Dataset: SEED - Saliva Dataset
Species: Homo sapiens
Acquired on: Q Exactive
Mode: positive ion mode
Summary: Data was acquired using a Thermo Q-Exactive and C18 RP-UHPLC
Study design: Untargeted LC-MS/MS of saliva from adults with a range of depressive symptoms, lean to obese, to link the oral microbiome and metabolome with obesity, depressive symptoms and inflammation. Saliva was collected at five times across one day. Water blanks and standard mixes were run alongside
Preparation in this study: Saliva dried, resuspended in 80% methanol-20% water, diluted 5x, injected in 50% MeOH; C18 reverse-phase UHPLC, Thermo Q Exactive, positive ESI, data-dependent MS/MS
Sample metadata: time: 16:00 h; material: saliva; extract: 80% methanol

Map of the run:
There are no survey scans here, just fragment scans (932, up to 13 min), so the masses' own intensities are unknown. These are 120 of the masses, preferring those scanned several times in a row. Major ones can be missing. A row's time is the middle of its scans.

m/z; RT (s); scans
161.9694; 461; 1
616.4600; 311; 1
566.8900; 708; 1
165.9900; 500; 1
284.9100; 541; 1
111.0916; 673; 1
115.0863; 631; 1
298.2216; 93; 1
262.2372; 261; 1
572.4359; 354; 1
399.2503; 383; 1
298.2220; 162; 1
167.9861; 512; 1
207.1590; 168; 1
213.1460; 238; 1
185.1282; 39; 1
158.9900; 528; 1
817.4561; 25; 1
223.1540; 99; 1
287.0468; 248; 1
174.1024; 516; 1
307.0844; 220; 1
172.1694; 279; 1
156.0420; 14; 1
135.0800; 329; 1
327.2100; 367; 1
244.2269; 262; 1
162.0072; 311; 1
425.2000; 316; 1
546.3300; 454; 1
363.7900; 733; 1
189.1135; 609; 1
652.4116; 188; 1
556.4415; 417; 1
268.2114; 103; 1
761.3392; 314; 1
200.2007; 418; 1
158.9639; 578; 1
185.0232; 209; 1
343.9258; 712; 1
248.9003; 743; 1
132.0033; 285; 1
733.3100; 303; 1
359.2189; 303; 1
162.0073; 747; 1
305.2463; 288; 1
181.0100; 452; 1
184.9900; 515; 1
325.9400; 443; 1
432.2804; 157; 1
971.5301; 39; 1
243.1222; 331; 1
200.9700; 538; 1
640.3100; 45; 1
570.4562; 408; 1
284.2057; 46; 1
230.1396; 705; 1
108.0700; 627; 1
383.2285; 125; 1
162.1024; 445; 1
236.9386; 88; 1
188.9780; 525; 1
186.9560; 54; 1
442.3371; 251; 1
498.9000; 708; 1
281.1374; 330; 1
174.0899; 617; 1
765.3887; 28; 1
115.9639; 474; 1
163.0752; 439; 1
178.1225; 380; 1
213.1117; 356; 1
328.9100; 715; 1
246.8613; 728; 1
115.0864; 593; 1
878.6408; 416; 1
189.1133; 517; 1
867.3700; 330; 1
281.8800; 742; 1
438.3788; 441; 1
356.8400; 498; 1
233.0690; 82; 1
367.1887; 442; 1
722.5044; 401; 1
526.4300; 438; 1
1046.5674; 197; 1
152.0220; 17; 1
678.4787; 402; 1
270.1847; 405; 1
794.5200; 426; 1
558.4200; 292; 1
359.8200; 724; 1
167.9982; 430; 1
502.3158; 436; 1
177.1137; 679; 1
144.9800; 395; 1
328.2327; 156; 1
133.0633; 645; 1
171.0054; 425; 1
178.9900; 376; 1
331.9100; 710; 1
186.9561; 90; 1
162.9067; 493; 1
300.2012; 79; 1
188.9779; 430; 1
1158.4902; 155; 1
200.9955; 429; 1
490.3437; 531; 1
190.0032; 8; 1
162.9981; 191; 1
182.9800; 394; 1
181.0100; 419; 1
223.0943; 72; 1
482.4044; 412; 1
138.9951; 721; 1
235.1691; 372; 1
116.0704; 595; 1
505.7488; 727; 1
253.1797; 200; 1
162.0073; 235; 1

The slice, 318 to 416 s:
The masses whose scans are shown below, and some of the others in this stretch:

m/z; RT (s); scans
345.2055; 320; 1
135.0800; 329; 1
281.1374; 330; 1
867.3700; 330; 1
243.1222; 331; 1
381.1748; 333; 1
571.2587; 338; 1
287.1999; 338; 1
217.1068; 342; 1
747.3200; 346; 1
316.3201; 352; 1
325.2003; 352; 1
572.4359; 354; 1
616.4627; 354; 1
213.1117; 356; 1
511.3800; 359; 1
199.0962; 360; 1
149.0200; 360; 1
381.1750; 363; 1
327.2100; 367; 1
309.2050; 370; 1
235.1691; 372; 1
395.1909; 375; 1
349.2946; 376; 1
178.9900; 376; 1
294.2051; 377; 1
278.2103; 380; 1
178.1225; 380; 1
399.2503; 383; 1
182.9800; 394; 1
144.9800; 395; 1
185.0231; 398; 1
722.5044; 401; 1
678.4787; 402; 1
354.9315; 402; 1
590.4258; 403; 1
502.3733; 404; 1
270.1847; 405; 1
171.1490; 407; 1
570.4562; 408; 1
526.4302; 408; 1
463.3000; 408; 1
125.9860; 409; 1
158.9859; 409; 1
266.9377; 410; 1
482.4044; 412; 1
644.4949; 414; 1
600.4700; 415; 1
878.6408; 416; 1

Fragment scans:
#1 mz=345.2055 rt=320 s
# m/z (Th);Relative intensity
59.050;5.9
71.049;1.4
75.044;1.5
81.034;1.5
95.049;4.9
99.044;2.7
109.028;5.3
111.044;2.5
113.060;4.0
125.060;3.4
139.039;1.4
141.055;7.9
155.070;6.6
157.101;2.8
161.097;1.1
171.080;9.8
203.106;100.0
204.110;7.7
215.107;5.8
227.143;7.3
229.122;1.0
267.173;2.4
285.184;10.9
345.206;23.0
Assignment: Ion C21H29O4+, likely [M+H]+ of C21H28O4; structure open. Estimated probability 0.95. Class: Prenol lipids.
Assigned peaks: 59.050 C3H7O+; 95.049 C6H7O+; 109.028 C6H5O2+; 141.055 C7H9O3+; 155.070 C8H11O3+; 171.080 C12H11O+; 203.106 C13H15O2+; 215.107 C14H15O2+; 227.143 C16H19O+; 285.184 C19H25O2+ loss of C2H4O2; 345.206 C21H29O4+ precursor
Ranked candidates for C21H28O4 [M+H]+: 0.38 Methyl 15-hydroxy-7-oxodehydroabietate, COC(=O)C1(C)CCCC2(C)c3ccc(C(C)(C)O)cc3C(=O)CC12; 0.27 COC(=O)C1(C)CCCC2(C)c3cc(OC)c(C(C)=O)cc3CCC12; 0.05 COC(=O)C1(C)CCCC2(C)c3cc(O)c(C(C)C)cc3C(=O)CC12; 0.30 none of these

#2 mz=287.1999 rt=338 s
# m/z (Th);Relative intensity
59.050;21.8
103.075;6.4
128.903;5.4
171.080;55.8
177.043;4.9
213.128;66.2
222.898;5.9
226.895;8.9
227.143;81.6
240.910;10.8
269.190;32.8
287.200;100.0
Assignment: Ion C19H27O2+, likely [M+H]+ of C19H26O2; structure open. Estimated probability 0.90. Class: Prenol lipids.
Assigned peaks: 59.050 C3H7O+; 103.075 C5H11O2+; 171.080 C12H11O+; 213.128 C15H17O+ loss of C4H10O; 227.143 C16H19O+ loss of C3H8O; 269.190 C19H25O+ loss of H2O; 287.200 C19H27O2+ precursor
Ranked candidates for C19H26O2 [M+H]+: 0.40 19-Nor-4-hydroxyabieta-8,11,13-trien-7-one, CC(C)c1ccc2c(c1)C(=O)CC1C(C)(O)CCCC21C; 0.10 1,12-dihydroxy-20-norabieta-5(10),8,11,13-tetraene, CC(C)c1cc2c(cc1O)C1=C(CC2)C(C)(C)CCC1O; 0.06 COc1cc2c(cc1C(C)C)C=C1C(C)(O)CCCC12C; 0.44 none of these

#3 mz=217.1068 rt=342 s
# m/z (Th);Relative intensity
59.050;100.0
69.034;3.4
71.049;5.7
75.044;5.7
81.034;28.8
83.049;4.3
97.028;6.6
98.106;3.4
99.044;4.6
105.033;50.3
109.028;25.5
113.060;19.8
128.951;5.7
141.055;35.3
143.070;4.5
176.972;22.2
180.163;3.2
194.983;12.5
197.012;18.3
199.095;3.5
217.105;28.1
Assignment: The ion is C10H17O5+. Estimated probability 0.93.
Assigned peaks: 59.050 C3H7O+; 71.049 C4H7O+; 75.044 C3H7O2+; 81.034 C5H5O+; 83.049 C5H7O+; 97.028 C5H5O2+; 99.044 C5H7O2+; 105.033 C7H5O+; 109.028 C6H5O2+; 113.060 C6H9O2+; 141.055 C7H9O3+ loss of C3H8O2; 143.070 C7H11O3+ loss of C3H6O2; 217.105 C10H17O5+ precursor

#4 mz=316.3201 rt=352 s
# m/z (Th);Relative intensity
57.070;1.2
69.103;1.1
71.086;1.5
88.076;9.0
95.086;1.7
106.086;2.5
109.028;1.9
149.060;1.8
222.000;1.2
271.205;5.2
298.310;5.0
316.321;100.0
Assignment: The ion is C19H42NO2+. Estimated probability 0.97.
Assigned peaks: 57.070 C4H9+; 71.086 C5H11+; 95.086 C7H11+; 298.310 C19H40NO+ loss of H2O; 316.321 C19H42NO2+ precursor

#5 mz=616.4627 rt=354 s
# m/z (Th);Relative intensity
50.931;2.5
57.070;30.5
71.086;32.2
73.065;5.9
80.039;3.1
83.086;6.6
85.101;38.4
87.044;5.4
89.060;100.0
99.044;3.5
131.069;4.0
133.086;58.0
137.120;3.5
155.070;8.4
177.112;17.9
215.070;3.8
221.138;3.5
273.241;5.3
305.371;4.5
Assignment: Ion C30H66NO11+, likely [M+NH4]+ of C30H62O11; structure open. Estimated probability 0.97. Class: Organooxygen compounds.
Assigned peaks: 57.070 C4H9+; 71.086 C5H11+; 73.065 C4H9O+; 83.086 C6H11+; 85.101 C6H13+; 87.044 C4H7O2+; 89.060 C4H9O2+; 133.086 C6H13O3+; 155.070 C8H11O3+; 177.112 C8H17O4+; 273.241 C16H33O3+
Ranked candidates for C30H62O11 [M+NH4]+: 0.46 CCCCCCCCCCOCCOCCOCCOCCOCCOCCOCCOCCOCCOCCO; 0.54 none of these

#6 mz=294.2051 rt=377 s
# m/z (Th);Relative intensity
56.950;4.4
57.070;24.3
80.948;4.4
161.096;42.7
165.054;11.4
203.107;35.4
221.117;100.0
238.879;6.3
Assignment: The ion is C17H28NO3+. Estimated probability 1.00. Class: Benzene and substituted derivatives.
Assigned peaks: 57.070 C4H9+; 161.096 C11H13O+; 165.054 C9H9O3+; 221.117 C13H17O3+ loss of C4H11N

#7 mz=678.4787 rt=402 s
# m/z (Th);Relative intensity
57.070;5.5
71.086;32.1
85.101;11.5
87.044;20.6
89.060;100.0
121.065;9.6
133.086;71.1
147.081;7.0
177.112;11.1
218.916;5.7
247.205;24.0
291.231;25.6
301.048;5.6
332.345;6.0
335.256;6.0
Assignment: Ion C35H68NO11+, likely [M+NH4]+ of C35H64O11; structure open. Estimated probability 0.98. Class: Phenol ethers.
Assigned peaks: 57.070 C4H9+; 71.086 C5H11+; 85.101 C6H13+; 87.044 C4H7O2+; 89.060 C4H9O2+; 121.065 C8H9O+; 133.086 C6H13O3+; 147.081 C10H11O+; 177.112 C8H17O4+; 247.205 C17H27O+; 291.231 C19H31O2+; 335.256 C21H35O3+
Ranked candidates for C35H64O11 [M+NH4]+: 0.29 CCCCCCCCCc1ccc(OCCOCCOCCOCCOCCOCCOCCOCCOCCOCCO)cc1; 0.14 CCCCCCC(C)(C)c1ccc(OCCOCCOCCOCCOCCOCCOCCOCCOCCOCCO)cc1; 0.06 CC(C)C(C)CC(C)(C)c1ccc(OCCOCCOCCOCCOCCOCCOCCOCCOCCOCCO)cc1; 0.03 CC(C)CCCCCCc1ccc(OCCOCCOCCOCCOCCOCCOCCOCCOCCOCCO)cc1; 0.48 none of these

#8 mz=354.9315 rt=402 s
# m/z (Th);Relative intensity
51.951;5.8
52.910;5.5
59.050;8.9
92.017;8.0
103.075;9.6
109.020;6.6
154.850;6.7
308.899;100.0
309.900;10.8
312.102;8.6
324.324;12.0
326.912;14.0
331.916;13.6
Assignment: Likely inorganic or metal-containing ion. Estimated probability 0.80.

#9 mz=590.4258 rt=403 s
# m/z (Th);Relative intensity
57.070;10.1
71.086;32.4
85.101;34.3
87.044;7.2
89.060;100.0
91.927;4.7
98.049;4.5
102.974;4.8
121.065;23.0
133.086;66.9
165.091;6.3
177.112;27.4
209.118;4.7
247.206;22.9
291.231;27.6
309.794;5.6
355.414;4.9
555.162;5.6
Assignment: Tentatively CCCCCCCCCc1ccc(OCCOCCOCCOCCOCCOCCOCCOCCO)cc1 or a related isomer (C31H56O9, [M+NH4]+). Estimated probability 0.53. Class: Phenol ethers.
Assigned peaks: 57.070 C4H9+; 71.086 C5H11+; 85.101 C6H13+; 87.044 C4H7O2+; 121.065 C8H9O+; 165.091 C10H13O2+; 209.118 C12H17O3+; 247.206 C17H27O+; 291.231 C19H31O2+
Ranked candidates for C31H56O9 [M+NH4]+: 0.42 CCCCCCCCCc1ccc(OCCOCCOCCOCCOCCOCCOCCOCCO)cc1; 0.07 CCCCCCC(C)(C)c1ccc(OCCOCCOCCOCCOCCOCCOCCOCCO)cc1; 0.03 CCC(C)CCC(CC)c1ccc(OCCOCCOCCOCCOCCOCCOCCOCCO)cc1; 0.48 none of these

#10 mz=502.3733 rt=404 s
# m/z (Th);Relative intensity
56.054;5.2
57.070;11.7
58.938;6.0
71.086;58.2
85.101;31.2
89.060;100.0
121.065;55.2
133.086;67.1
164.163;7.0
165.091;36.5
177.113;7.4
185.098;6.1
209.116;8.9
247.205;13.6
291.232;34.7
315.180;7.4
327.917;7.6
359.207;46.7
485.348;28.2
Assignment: Ion C27H52NO7+, likely [M+NH4]+ of C27H48O7; structure open. Estimated probability 0.96. Class: Benzene and substituted derivatives.
Assigned peaks: 57.070 C4H9+; 71.086 C5H11+; 85.101 C6H13+; 121.065 C8H9O+; 165.091 C10H13O2+; 209.116 C12H17O3+; 247.205 C17H27O+; 315.180 C16H27O6+; 359.207 C18H31O7+; 485.348 C27H49O7+ loss of NH3
Ranked candidates for C27H48O7 [M+NH4]+: 0.21 CCCCCCC(C)(C)c1ccc(OCCOCCOCCOCCOCCOCCO)cc1; 0.14 CCCCCCCCCc1ccc(OCCOCCOCCOCCOCCOCCO)cc1; 0.65 none of these

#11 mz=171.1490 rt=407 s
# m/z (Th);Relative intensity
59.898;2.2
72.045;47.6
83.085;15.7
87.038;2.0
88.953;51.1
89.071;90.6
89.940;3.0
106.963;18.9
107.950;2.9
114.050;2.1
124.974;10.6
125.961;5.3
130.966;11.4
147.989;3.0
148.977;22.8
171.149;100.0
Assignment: Ion C9H19N2O+, likely [M+H]+ of C9H18N2O; structure open. Estimated probability 0.86.
Assigned peaks: 72.045 C3H6NO+ loss of C6H13N; 83.085 C6H11+ loss of C3H8N2O; 89.071 C3H9N2O+ loss of C6H10; 171.149 C9H19N2O+ precursor
Ranked candidates for C9H18N2O [M+H]+: 0.31 3-Cyclohexyl-1,1-dimethylurea, CN(C)C(=O)NC1CCCCC1; 0.04 1-Cyclohexyl-3-ethylurea, CCNC(=O)NC1CCCCC1; 0.65 none of these

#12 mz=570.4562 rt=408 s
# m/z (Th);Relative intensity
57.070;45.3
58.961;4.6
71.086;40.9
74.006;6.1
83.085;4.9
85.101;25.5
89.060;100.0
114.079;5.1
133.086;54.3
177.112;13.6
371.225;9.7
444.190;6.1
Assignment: Tentatively CCCCCCCCCCCCCOCCOCCOCCOCCOCCOCCOCCOCCO or a related isomer (C29H60O9, [M+NH4]+). Estimated probability 0.54. Class: Organooxygen compounds.
Assigned peaks: 57.070 C4H9+; 71.086 C5H11+; 83.085 C6H11+; 85.101 C6H13+; 89.060 C4H9O2+; 133.086 C6H13O3+; 177.112 C8H17O4+; 371.225 C16H35O9+

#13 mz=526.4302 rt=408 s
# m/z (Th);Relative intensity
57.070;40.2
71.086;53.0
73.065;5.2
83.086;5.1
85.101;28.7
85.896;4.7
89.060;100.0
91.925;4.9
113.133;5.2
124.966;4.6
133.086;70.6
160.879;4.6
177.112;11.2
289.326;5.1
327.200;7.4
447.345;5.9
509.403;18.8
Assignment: Tentatively CCCCCCCCCCCCCOCCOCCOCCOCCOCCOCCOCCO or a related isomer (C27H56O8, [M+NH4]+). Estimated probability 0.69. Class: Organooxygen compounds.
Assigned peaks: 57.070 C4H9+; 71.086 C5H11+; 73.065 C4H9O+; 83.086 C6H11+; 85.101 C6H13+; 113.133 C8H17+; 327.200 C14H31O8+; 509.403 C27H57O8+ loss of NH3

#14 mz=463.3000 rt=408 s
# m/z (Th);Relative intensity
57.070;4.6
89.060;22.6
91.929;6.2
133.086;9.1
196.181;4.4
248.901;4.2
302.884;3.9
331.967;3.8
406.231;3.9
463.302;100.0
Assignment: Ion C25H44NaO6+, likely [M+Na]+ of C25H44O6; structure open. This ion alone may not settle the call. Estimated probability 0.72.
Assigned peaks: 57.070 C4H9+; 463.302 C25H44NaO6+ precursor

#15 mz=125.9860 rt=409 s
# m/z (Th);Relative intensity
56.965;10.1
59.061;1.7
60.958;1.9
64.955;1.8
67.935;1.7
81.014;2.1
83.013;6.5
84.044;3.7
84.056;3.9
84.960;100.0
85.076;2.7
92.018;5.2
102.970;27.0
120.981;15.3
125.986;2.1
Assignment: Likely calcium adduct ion: CaC3H4NO2+. Estimated probability 0.65.

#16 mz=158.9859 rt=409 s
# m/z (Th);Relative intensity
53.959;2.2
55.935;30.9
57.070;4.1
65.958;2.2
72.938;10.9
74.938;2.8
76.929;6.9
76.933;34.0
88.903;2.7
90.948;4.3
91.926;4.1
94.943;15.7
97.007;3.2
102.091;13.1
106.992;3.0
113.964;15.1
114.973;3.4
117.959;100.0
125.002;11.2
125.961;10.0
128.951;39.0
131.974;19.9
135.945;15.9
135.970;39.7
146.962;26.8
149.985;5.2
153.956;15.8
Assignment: Likely inorganic or metal-containing ion. Estimated probability 0.80.

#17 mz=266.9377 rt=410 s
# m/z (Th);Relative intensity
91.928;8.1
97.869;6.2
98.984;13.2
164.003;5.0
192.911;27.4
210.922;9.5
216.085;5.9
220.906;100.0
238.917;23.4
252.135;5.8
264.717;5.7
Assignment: Likely inorganic or metal-containing ion. Estimated probability 0.80.

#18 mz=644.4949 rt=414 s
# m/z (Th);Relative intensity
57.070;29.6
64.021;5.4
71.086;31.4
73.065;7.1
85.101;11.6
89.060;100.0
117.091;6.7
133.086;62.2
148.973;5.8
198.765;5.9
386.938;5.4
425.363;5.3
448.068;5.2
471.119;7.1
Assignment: Tentatively CCCCCCCCCCCCOCCOCCOCCOCCOCCOCCOCCOCCOCCOCCO or a related isomer (C32H66O11, [M+NH4]+). Estimated probability 0.51. Class: Organooxygen compounds.
Assigned peaks: 57.070 C4H9+; 71.086 C5H11+; 73.065 C4H9O+; 85.101 C6H13+; 89.060 C4H9O2+; 117.091 C6H13O2+; 133.086 C6H13O3+

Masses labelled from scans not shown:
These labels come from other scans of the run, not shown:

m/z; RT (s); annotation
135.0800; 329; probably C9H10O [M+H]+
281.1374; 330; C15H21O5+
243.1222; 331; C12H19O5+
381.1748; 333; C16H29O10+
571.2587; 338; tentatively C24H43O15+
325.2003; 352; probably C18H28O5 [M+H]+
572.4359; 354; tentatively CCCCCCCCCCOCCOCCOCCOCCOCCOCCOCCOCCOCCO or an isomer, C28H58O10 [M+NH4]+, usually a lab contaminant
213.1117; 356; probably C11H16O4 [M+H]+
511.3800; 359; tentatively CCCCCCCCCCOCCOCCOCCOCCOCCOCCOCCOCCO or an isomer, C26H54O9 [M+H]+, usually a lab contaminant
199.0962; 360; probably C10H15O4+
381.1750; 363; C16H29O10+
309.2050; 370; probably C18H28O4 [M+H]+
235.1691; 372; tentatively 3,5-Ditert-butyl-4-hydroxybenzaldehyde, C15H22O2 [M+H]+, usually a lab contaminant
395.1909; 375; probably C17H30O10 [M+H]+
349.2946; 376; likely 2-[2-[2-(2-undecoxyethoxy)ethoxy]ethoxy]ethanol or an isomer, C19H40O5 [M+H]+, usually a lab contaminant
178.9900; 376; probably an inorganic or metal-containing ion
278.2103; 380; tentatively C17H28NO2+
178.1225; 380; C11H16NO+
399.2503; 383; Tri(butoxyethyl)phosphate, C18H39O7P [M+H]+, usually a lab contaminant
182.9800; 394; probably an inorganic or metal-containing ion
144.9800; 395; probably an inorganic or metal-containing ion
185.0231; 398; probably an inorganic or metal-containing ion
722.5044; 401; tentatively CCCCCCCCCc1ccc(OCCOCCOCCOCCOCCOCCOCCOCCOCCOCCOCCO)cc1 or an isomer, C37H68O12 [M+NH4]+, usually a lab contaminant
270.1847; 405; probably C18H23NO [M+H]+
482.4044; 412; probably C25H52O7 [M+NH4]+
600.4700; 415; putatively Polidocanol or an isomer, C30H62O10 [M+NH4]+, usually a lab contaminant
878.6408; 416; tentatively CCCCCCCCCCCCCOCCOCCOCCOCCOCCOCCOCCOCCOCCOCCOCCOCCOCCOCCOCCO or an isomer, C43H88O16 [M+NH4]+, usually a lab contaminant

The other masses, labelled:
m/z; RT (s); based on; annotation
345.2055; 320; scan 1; probably C21H28O4 [M+H]+
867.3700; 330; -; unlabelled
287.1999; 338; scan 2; probably C19H26O2 [M+H]+
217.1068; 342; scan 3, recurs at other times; C10H17O5+ (perhaps background, or a peak's tail)
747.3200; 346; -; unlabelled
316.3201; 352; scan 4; C19H42NO2+
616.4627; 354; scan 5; probably C30H62O11 [M+NH4]+
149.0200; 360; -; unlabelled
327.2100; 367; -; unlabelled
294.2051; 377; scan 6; C17H28NO3+
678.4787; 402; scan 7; probably C35H64O11 [M+NH4]+
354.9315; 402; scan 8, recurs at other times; probably an inorganic or metal-containing ion (perhaps background, or a peak's tail)
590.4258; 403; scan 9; tentatively CCCCCCCCCc1ccc(OCCOCCOCCOCCOCCOCCOCCOCCO)cc1 or an isomer, C31H56O9 [M+NH4]+, usually a lab contaminant
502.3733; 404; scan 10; probably C27H48O7 [M+NH4]+
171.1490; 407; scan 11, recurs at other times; probably C9H18N2O [M+H]+ (perhaps background, or a peak's tail)
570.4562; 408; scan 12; tentatively CCCCCCCCCCCCCOCCOCCOCCOCCOCCOCCOCCOCCO or an isomer, C29H60O9 [M+NH4]+, usually a lab contaminant
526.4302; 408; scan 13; tentatively CCCCCCCCCCCCCOCCOCCOCCOCCOCCOCCOCCO or an isomer, C27H56O8 [M+NH4]+, usually a lab contaminant
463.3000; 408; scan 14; probably C25H44O6 [M+Na]+
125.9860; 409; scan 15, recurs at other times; probably a calcium adduct ion (perhaps background, or a peak's tail)
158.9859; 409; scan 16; probably an inorganic or metal-containing ion
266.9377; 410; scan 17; probably an inorganic or metal-containing ion
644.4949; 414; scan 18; tentatively CCCCCCCCCCCCOCCOCCOCCOCCOCCOCCOCCOCCOCCOCCO or an isomer, C32H66O11 [M+NH4]+, usually a lab contaminant